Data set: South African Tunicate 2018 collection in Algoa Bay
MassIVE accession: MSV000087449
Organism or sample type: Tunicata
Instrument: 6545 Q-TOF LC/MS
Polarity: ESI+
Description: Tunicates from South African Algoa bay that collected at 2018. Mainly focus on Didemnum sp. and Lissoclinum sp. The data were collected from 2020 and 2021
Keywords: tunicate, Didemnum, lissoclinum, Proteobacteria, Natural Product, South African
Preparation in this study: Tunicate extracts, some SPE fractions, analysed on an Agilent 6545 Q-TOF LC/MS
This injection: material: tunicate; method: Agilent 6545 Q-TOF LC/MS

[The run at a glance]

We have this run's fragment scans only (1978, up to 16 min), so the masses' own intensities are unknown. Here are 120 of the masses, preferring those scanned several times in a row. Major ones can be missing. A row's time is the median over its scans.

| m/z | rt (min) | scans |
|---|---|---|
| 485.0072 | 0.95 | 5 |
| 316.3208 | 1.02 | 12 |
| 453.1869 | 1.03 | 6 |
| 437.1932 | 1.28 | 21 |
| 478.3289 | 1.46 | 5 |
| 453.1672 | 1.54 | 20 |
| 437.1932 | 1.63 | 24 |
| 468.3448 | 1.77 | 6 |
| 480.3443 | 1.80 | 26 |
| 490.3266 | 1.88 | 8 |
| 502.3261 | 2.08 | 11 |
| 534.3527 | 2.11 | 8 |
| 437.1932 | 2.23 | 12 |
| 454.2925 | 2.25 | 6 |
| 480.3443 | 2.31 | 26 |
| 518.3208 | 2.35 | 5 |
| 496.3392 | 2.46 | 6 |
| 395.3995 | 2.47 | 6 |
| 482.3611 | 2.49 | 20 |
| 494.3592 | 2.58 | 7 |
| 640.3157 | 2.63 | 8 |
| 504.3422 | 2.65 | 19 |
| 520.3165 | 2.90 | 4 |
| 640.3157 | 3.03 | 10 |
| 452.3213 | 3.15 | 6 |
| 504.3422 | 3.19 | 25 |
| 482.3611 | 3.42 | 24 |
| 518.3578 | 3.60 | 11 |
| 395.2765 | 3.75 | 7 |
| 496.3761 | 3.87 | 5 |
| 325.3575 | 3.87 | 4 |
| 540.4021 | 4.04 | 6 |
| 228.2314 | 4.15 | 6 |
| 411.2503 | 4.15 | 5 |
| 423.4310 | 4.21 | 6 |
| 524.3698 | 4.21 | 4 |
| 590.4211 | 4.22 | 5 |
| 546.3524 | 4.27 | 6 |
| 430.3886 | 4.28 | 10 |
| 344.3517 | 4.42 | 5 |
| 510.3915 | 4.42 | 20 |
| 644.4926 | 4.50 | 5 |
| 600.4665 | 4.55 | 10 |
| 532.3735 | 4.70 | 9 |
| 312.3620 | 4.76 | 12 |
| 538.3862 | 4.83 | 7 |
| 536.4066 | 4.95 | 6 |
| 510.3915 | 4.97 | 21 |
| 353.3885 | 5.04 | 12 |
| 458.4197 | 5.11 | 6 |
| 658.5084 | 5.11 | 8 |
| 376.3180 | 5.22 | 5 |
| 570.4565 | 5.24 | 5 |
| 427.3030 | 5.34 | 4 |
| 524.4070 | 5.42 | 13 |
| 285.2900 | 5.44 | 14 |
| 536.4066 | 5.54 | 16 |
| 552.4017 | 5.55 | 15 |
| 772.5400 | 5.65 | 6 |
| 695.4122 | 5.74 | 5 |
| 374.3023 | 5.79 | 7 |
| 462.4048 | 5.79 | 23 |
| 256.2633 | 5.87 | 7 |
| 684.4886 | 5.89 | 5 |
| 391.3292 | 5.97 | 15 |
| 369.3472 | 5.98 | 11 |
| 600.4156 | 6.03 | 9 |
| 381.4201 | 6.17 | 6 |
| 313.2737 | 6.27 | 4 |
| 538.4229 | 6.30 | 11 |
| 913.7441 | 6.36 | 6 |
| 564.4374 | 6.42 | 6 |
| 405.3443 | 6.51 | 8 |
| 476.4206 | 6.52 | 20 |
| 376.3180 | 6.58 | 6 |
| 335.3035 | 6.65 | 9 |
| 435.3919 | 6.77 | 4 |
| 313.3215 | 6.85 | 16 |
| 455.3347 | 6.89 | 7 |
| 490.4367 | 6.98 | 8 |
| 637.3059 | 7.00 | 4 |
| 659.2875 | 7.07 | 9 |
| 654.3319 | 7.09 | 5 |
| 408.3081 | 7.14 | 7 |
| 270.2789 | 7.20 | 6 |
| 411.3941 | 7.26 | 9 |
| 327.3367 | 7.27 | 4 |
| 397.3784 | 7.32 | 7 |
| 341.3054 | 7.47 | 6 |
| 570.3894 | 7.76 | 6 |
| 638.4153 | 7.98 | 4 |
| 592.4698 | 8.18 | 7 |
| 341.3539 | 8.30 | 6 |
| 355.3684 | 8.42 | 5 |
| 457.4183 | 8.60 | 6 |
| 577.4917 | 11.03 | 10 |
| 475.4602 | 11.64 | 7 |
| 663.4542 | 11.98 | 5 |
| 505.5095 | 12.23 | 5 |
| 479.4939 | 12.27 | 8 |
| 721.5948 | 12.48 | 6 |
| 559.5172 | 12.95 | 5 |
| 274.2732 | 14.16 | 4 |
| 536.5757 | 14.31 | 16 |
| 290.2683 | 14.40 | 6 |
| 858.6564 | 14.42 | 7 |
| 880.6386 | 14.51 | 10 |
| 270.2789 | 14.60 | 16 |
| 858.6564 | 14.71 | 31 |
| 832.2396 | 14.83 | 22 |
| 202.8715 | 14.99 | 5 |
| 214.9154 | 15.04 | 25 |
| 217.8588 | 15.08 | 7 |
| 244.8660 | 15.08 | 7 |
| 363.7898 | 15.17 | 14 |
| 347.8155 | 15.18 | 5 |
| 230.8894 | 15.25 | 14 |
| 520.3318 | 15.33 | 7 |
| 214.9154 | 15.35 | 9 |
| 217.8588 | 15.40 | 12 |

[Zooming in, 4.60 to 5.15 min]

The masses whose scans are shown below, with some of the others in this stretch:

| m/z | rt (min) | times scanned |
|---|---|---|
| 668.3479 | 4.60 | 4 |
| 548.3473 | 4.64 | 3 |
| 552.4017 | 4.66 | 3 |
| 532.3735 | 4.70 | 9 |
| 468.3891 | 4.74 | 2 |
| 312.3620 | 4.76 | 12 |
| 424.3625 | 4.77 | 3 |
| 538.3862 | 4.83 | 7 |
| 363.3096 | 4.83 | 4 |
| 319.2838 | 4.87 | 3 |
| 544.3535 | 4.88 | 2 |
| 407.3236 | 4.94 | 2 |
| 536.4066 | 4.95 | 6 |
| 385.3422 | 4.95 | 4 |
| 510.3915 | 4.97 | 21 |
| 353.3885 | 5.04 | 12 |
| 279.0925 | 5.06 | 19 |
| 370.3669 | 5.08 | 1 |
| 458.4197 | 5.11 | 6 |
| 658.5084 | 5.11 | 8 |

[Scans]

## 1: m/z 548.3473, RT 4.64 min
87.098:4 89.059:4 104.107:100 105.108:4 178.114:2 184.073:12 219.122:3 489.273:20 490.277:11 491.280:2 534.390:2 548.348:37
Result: Tentatively the lipid LPC O-18:0 (C26H56NO6P, [M+K]+). Another ion of the same compound would help confirm this. Estimated probability 0.51.
Fragment ions: 104.107 = C5H14NO+; 489.273 = C23H47KO6P+; 548.348 = C26H56KNO6P+ precursor

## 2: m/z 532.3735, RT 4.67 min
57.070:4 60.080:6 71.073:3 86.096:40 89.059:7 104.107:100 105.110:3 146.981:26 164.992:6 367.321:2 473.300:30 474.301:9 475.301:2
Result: Comes out with scan 1, and the two masses fit one molecule, C26H56NO6P, as [M+K]+ there and [M+Na]+ here. Lipid LPC O-18:0 (C26H56NO6P, [M+Na]+), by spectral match. The spectrum gives chain length, not branching or attachment site. Class: ether lysophosphatidylcholine.
Fragment ions: 60.080 = C3H10N+; 86.096 = C5H12N+; 104.107 = C5H14NO+; 146.981 = C2H5NaO4P+; 473.300 = C23H47NaO6P+

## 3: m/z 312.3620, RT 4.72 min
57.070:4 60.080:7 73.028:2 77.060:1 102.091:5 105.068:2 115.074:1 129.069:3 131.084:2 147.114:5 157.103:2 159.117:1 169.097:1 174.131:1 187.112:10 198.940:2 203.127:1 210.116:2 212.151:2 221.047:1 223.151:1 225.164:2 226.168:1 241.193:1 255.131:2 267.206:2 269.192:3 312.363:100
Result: Composition C21H46N+; not identified further. This scan alone may not settle the call.

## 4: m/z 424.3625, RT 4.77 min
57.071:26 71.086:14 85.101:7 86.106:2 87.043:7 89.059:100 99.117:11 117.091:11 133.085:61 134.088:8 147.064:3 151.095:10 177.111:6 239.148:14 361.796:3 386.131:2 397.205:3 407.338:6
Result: [M+NH4]+ of C22H46O6: Laureth-5, CCCCCCCCCCCCOCCOCCOCCOCCOCCO, or an isomer much like it. Estimated probability 0.92. Class: Organooxygen compounds.
Fragment ions: 57.071 = C4H9+; 71.086 = C5H11+; 85.101 = C6H13+; 87.043 = C4H7O2+; 99.117 = C7H15+; 117.091 = C6H13O2+; 151.095 = C6H15O4+; 239.148 = C10H23O6+
Structure candidates for C22H46O6 [M+NH4]+, most likely first: 0.45 Laureth-5, CCCCCCCCCCCCOCCOCCOCCOCCOCCO; 0.07 CCCCCC(C)CCCCCOCCOCCOCCOCCOCCO; 0.06 CCCCCCCCC(C)CCOCCOCCOCCOCCOCCO; 0.03 CCCCCCC(C)CCCCOCCOCCOCCOCCOCCO; 0.39 not listed

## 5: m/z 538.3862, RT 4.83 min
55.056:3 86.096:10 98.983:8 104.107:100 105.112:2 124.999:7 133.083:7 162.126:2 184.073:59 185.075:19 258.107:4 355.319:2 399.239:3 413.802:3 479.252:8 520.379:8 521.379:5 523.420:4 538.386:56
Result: LPC 19:0, C27H56NO7P, [M+H]+; lysophosphatidylcholine by its class-specific fragments.
Fragment ions: 86.096 = C5H12N+; 98.983 = H4O4P+; 104.107 = C5H14NO+; 124.999 = C2H6O4P+; 184.073 = C5H15NO4P+; 538.386 = C27H57NO7P+ precursor

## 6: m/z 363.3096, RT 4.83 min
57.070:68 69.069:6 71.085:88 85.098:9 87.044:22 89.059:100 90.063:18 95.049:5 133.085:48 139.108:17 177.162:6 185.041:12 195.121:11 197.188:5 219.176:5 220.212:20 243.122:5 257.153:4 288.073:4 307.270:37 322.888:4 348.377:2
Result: Likely 3,6,9,12-Tetraoxatetracosan-1-ol, CCCCCCCCCCCCOCCOCCOCCOCCO or a close isomer (C20H42O5, [M+H]+). Estimated probability 0.85. Class: Organooxygen compounds.
Fragment ions: 57.070 = C4H9+; 69.069 = C5H9+; 71.085 = C5H11+; 87.044 = C4H7O2+; 95.049 = C6H7O+; 177.162 = C13H21+; 197.188 = C13H25O+

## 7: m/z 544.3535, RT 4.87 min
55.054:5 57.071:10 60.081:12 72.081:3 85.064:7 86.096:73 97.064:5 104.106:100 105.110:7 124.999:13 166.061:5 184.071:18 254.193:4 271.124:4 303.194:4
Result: By mass alone: 104.106 C5H14NO+, 86.096 C5H12N+, 60.081 C3H10N+. Possible markers: 104.106 (choline). Formula: undetermined. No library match.

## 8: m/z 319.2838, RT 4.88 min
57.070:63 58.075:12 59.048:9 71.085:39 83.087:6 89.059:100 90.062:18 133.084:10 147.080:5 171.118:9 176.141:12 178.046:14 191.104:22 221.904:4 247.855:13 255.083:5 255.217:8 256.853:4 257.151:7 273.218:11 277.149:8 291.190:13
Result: C18H39O4+; most likely C18H38O4 as [M+H]+. No structure assigned. Estimated probability 0.91.
Fragment ions: 57.070 = C4H9+; 59.048 = C3H7O+; 71.085 = C5H11+
Structure candidates for C18H38O4 [M+H]+, most likely first: 0.18 Triethylene Glycol Monododecyl Ether, CCCCCCCCCCCCOCCOCCOCCO; 0.04 6-[2-(2-octoxyethoxy)ethoxy]hexan-1-ol, CCCCCCCCOCCOCCOCCCCCCO; 0.78 not listed

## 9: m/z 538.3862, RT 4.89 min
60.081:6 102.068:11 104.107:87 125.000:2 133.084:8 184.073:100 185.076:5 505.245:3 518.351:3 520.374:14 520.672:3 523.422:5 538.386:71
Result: Lipid: LPC 19:0 (C27H56NO7P, [M+H]+).
Fragment ions: 60.081 = C3H10N+; 104.107 = C5H14NO+; 184.073 = C5H15NO4P+; 520.374 = C27H55NO6P+; 538.386 = C27H57NO7P+ precursor

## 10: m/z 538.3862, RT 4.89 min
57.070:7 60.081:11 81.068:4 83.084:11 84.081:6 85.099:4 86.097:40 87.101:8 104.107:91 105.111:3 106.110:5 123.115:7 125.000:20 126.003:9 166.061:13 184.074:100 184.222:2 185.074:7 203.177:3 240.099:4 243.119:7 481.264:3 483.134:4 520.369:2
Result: LPC 19:0, C27H56NO7P, [M+H]+; lysophosphatidylcholine by its class-specific fragments.
Fragment ions: 57.070 = C4H9+; 60.081 = C3H10N+; 84.081 = C5H10N+; 86.097 = C5H12N+; 104.107 = C5H14NO+; 123.115 = C9H15+; 166.061 = C9H10O3+•

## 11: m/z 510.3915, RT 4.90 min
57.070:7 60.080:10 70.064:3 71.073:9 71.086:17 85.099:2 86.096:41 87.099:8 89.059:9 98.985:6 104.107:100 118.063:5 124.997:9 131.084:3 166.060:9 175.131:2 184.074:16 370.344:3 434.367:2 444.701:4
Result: Level 3: C26H56NO6P | [M+H]+ | LPC O-18:0 or isomer. Belongs to ether lysophosphatidylcholine.
Fragment ions: 57.070 = C4H9+; 60.080 = C3H10N+; 71.086 = C5H11+; 86.096 = C5H12N+; 104.107 = C5H14NO+

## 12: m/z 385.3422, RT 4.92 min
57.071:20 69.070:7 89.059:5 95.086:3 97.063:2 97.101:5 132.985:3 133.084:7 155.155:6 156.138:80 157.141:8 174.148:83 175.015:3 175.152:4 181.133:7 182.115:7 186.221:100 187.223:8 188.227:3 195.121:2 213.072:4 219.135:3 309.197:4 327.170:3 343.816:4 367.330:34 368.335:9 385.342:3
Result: C22H45N2O3+; most likely C22H44N2O3 as [M+H]+. No structure assigned. Estimated probability 0.96.
Fragment ions: 69.070 = C5H9+; 97.101 = C7H13+; 155.155 = C9H19N2+; 156.138 = C9H18NO+; 174.148 = C9H20NO2+; 181.133 = C10H17N2O+; 186.221 = C12H28N+; 367.330 = C22H43N2O2+; 385.342 = C22H45N2O3+ precursor
Structure candidates for C22H44N2O3 [M+H]+, most likely first: 0.12 CCCCCCCCCCCCNC(=O)NCCCCCCCCC(=O)O (in silico); 0.88 not listed

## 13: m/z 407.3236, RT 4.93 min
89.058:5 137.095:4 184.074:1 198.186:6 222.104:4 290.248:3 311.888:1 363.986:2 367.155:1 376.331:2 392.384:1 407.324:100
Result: Appears at about the same time as scan 12, and together they fit one molecule, C22H44N2O3, as [M+H]+ there and [M+Na]+ here. So this ion is probably C22H44N2NaO3+.

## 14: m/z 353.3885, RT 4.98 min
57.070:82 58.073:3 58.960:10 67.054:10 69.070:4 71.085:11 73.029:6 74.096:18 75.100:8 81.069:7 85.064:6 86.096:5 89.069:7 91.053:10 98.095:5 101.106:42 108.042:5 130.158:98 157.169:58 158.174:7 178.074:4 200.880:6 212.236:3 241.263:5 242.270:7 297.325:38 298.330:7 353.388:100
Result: Ion formula probably C23H49N2+. Estimated probability 0.64.
Fragment ions: 57.070 = C4H9+; 67.054 = C5H7+; 69.070 = C5H9+; 71.085 = C5H11+; 74.096 = C4H12N+; 81.069 = C6H9+; 86.096 = C5H12N+; 98.095 = C6H12N+; 101.106 = C5H13N2+; 130.158 = C8H20N+; 157.169 = C9H21N2+; 241.263 = C15H33N2+; 297.325 = C19H41N2+; 353.388 = C23H49N2+ precursor

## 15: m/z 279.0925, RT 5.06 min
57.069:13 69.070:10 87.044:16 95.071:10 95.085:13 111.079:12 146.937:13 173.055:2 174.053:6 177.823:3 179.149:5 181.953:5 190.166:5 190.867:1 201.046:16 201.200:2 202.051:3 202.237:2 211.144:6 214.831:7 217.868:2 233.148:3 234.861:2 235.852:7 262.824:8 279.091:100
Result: Tentatively Triphenylphosphine oxide, O=P(c1ccccc1)(c1ccccc1)c1ccccc1 (C18H15OP, [M+H]+).

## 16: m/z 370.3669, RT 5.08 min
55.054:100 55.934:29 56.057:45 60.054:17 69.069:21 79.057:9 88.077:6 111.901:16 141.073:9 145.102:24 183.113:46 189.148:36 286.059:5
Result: Ion formula probably C23H48NO2+. Much of the strong signal is not assigned to this ion.

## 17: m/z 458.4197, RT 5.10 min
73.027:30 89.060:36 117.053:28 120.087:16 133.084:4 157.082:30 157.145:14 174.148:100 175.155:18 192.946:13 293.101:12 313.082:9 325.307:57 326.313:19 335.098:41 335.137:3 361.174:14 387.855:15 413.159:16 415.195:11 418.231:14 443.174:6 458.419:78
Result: Ion formula probably C27H56NO4+. Estimated probability 0.72.
Fragment ions: 73.027 = C3H5O2+; 117.053 = C5H9O3+; 174.148 = C9H20NO2+; 325.307 = C21H41O2+; 458.419 = C27H56NO4+ precursor

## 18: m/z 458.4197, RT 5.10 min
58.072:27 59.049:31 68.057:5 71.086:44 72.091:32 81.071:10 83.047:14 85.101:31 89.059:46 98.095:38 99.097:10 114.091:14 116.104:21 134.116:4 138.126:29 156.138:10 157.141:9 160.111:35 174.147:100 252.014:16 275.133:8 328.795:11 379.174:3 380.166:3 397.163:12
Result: Composition C27H56NO4+; not identified further. Estimated probability 0.95.
Fragment ions: 59.049 = C3H7O+; 71.086 = C5H11+; 85.101 = C6H13+; 114.091 = C6H12NO+; 156.138 = C9H18NO+; 160.111 = C11H14N+; 174.147 = C9H20NO2+

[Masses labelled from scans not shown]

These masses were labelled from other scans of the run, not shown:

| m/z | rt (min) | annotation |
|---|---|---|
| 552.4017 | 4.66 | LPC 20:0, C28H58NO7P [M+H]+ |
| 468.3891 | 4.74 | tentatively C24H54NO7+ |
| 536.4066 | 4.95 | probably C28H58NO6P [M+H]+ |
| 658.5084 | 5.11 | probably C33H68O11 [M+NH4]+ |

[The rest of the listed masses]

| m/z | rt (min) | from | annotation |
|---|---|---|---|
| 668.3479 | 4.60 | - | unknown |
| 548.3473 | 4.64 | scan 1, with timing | probably [M+K]+ of the molecule that gives 532.3735 (putatively LPC O-18:0) |
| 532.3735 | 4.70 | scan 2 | putatively LPC O-18:0, C26H56NO6P [M+Na]+ |
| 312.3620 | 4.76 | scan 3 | probably C21H46N+ |
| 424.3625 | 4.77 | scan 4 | Laureth-5 or an isomer, C22H46O6 [M+NH4]+, usually a lab contaminant |
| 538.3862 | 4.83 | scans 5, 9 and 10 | LPC 19:0, C27H56NO7P [M+H]+ |
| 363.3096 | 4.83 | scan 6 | likely 3,6,9,12-Tetraoxatetracosan-1-ol or an isomer, C20H42O5 [M+H]+, usually a lab contaminant |
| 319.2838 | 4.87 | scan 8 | probably C18H38O4 [M+H]+ |
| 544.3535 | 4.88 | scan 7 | unknown |
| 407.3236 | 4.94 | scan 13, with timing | probably [M+Na]+ of the molecule that gives 385.3422 (C22H44N2O3) |
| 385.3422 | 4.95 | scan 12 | probably C22H44N2O3 [M+H]+ |
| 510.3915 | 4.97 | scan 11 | tentatively LPC O-18:0 or an isomer, C26H56NO6P [M+H]+ |
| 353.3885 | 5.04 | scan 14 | tentatively C23H49N2+ |
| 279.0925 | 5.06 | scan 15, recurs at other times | tentatively Triphenylphosphine oxide, C18H15OP [M+H]+, usually a lab contaminant (perhaps background, or a peak's tail) |
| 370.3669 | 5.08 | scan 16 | tentatively C23H48NO2+ (the spectrum may be mixed) |
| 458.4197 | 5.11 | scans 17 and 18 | tentatively C27H56NO4+ |

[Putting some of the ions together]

- At 4.70 min, 2 masses probably come from one molecule, putatively LPC O-18:0 (C26H56NO6P): 532.3735 [M+Na]+ and 548.3473 [M+K]+.
- At 4.95 min, 2 masses probably come from one molecule, C22H44N2O3: 385.3422 [M+H]+ and 407.3236 [M+Na]+.